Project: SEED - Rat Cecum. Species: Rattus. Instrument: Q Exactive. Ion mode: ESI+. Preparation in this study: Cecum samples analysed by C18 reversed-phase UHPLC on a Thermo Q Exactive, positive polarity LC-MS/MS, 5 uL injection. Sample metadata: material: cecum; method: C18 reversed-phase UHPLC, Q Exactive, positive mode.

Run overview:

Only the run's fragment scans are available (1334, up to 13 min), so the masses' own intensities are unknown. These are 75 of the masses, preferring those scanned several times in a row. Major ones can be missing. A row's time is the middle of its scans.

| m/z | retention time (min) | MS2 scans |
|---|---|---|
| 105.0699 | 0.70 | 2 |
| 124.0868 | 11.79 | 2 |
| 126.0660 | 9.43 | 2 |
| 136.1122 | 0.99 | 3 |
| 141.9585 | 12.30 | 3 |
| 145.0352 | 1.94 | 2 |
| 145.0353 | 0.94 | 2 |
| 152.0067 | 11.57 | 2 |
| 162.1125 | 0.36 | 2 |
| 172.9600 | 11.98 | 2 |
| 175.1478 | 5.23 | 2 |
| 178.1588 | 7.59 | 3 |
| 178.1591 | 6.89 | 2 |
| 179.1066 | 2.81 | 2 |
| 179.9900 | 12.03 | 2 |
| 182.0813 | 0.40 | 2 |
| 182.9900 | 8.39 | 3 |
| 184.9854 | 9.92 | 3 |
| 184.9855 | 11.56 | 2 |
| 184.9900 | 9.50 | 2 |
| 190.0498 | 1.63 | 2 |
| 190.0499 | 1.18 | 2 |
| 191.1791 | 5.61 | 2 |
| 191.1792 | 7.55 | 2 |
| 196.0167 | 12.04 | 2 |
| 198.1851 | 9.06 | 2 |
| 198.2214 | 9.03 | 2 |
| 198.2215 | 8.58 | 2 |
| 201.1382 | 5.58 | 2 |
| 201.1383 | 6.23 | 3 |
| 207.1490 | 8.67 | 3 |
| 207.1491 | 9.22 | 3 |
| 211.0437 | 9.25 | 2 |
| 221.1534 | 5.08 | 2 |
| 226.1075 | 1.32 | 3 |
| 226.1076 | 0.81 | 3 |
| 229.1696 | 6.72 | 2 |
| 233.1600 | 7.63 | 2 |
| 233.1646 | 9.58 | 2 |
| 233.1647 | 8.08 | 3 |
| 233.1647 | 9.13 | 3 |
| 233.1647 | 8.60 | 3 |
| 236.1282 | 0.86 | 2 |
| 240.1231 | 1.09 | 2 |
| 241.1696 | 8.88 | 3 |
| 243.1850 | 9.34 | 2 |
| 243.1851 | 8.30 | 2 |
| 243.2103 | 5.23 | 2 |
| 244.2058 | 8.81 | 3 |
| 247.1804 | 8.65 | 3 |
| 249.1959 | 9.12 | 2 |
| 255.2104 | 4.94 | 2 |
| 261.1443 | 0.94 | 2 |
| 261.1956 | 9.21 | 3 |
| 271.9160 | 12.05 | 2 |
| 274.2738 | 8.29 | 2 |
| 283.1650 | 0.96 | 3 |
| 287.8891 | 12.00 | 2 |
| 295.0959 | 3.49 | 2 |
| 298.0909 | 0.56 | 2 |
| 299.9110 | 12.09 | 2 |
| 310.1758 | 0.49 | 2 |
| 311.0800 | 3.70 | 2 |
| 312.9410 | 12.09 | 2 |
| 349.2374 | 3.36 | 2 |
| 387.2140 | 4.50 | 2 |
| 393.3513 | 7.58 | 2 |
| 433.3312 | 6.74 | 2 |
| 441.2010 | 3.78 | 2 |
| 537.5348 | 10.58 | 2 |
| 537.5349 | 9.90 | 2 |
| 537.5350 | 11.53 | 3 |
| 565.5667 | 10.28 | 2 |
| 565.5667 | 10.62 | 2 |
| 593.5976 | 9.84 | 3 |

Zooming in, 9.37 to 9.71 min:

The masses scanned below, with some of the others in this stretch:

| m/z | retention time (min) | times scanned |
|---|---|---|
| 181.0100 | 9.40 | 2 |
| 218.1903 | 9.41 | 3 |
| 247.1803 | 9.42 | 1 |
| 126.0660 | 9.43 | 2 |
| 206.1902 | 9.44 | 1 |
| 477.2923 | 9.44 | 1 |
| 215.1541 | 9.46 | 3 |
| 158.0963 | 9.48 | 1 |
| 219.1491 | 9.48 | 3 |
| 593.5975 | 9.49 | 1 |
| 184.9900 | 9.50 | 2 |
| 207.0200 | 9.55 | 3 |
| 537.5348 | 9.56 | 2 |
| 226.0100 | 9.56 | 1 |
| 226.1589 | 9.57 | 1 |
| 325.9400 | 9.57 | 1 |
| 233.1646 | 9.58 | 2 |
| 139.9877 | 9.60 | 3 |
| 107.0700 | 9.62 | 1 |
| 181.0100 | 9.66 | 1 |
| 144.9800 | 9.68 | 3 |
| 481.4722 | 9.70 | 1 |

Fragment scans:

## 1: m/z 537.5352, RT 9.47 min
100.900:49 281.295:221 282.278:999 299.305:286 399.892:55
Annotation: Likely N-[2-(hexadecanoylamino)ethyl]hexadecanamide, CCCCCCCCCCCCCCCC(=O)NCCNC(=O)CCCCCCCCCCCCCCC or a close isomer (C34H68N2O2, [M+H]+). Likely class: Fatty Acyls.
Assigned peaks:
- m/z 281.295 C18H37N2+
- m/z 282.278 C18H36NO+
- m/z 299.305 C18H39N2O+

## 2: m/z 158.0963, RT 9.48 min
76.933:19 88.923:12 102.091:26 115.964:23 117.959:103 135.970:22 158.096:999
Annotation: Reads as inorganic or metal-containing ion.

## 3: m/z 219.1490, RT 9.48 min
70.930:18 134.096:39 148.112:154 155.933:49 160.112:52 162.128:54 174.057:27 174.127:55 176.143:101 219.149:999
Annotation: Likely formula C13H18N2O ([M+H]+, ion C13H19N2O+).
Assigned peaks:
- m/z 134.096 C9H12N+ loss of C4H7NO
- m/z 148.112 C10H14N+ loss of C3H5NO
- m/z 160.112 C11H14N+ loss of C2H5NO
- m/z 162.128 C11H16N+ loss of C2H3NO
- m/z 174.127 C12H16N+ loss of CH3NO
- m/z 176.143 C12H18N+ loss of HNCO
- m/z 219.149 precursor

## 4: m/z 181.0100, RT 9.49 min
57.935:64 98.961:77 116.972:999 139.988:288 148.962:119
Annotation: Reads as inorganic or metal-containing ion.

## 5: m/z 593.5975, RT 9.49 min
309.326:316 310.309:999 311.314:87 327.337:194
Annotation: Likely CCCCCCCCCCCCCCCCCC(=O)NCCNC(=O)CCCCCCCCCCCCCCCCC or a close isomer (C38H76N2O2, [M+H]+). Likely class: Fatty Acyls.
Assigned peaks:
- m/z 309.326 C20H41N2+
- m/z 310.309 C20H40NO+
- m/z 327.337 C20H43N2O+

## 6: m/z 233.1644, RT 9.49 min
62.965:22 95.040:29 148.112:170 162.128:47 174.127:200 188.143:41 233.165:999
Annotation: Likely formula C14H20N2O ([M+H]+, ion C14H21N2O+).
Assigned peaks:
- m/z 148.112 C10H14N+ loss of C4H7NO
- m/z 162.128 C11H16N+ loss of C3H5NO
- m/z 174.127 C12H16N+ loss of C2H5NO
- m/z 188.143 C13H18N+ loss of CH3NO
- m/z 233.165 precursor

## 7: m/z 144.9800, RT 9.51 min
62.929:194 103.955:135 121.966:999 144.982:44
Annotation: Reads as inorganic or metal-containing ion. This scan alone may not settle the call.

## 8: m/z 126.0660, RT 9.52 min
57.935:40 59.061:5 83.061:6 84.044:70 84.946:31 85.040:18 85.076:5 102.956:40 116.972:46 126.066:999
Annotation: Likely formula C5H7N3O ([M+H]+, ion C5H8N3O+).

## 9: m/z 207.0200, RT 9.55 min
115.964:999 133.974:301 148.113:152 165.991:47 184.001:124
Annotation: Reads as inorganic or metal-containing ion. This scan alone may not settle the call.

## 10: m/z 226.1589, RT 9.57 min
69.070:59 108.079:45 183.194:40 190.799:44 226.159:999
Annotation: Ion formula probably C16H20N+.

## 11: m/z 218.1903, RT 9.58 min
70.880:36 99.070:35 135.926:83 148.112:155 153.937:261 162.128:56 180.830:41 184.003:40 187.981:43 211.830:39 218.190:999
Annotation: Ion formula probably C15H24N+. This scan alone may not settle the call.

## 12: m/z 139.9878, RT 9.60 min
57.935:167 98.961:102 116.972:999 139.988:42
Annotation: Reads as inorganic or metal-containing ion.

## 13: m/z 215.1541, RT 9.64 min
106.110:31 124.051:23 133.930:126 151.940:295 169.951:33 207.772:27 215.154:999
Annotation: Reads as inorganic or metal-containing ion.

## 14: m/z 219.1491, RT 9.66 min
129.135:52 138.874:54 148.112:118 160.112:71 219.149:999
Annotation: Likely formula C13H18N2O ([M+H]+, ion C13H19N2O+).
Assigned peaks:
- m/z 148.112 C10H14N+ loss of C3H5NO
- m/z 160.112 C11H14N+ loss of C2H5NO
- m/z 219.149 precursor
Ranked candidates for C13H18N2O [M+H]+:
- N-[(2-pyrrolidin-1-ylphenyl)methyl]acetamide, CC(=O)NCc1ccccc1N1CCCC1 (0.13)
- CC(=O)NCc1ccc(N)c2c1CCCC2 (0.08)
- none of these (0.79)

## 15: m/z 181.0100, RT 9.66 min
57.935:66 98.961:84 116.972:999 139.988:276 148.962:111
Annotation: Reads as inorganic or metal-containing ion.

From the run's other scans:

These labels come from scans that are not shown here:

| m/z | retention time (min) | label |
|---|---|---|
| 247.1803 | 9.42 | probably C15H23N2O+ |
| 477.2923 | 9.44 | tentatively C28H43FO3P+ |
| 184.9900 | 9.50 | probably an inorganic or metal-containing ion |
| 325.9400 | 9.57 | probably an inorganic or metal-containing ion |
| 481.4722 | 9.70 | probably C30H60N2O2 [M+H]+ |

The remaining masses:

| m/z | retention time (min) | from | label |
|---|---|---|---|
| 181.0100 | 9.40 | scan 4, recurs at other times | probably an inorganic or metal-containing ion (perhaps background, or a peak's tail) |
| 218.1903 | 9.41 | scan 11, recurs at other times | tentatively C15H24N+ (perhaps background, or a peak's tail) |
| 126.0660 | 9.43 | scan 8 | probably C5H7N3O [M+H]+ |
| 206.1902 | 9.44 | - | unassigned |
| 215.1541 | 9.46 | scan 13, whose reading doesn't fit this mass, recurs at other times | unassigned (perhaps background, or a peak's tail) |
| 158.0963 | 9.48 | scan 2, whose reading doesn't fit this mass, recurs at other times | unassigned (perhaps background, or a peak's tail) |
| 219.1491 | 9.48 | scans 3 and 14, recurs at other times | probably C13H18N2O [M+H]+ (perhaps background, or a peak's tail) |
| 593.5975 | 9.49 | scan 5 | likely CCCCCCCCCCCCCCCCCC(=O)NCCNC(=O)CCCCCCCCCCCCCCCCC or an isomer, C38H76N2O2 [M+H]+, usually a lab contaminant |
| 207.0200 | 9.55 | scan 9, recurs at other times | probably an inorganic or metal-containing ion (perhaps background, or a peak's tail) |
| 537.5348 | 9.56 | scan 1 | likely N-[2-(hexadecanoylamino)ethyl]hexadecanamide or an isomer, C34H68N2O2 [M+H]+, usually a lab contaminant |
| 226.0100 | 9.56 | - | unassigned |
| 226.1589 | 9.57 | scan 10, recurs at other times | tentatively C16H20N+ (perhaps background, or a peak's tail) |
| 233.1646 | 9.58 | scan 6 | probably C14H20N2O [M+H]+ |
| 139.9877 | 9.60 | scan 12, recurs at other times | probably an inorganic or metal-containing ion (perhaps background, or a peak's tail) |
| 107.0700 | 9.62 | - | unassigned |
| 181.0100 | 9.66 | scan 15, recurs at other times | probably an inorganic or metal-containing ion (perhaps background, or a peak's tail) |
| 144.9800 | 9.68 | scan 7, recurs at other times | probably an inorganic or metal-containing ion (perhaps background, or a peak's tail) |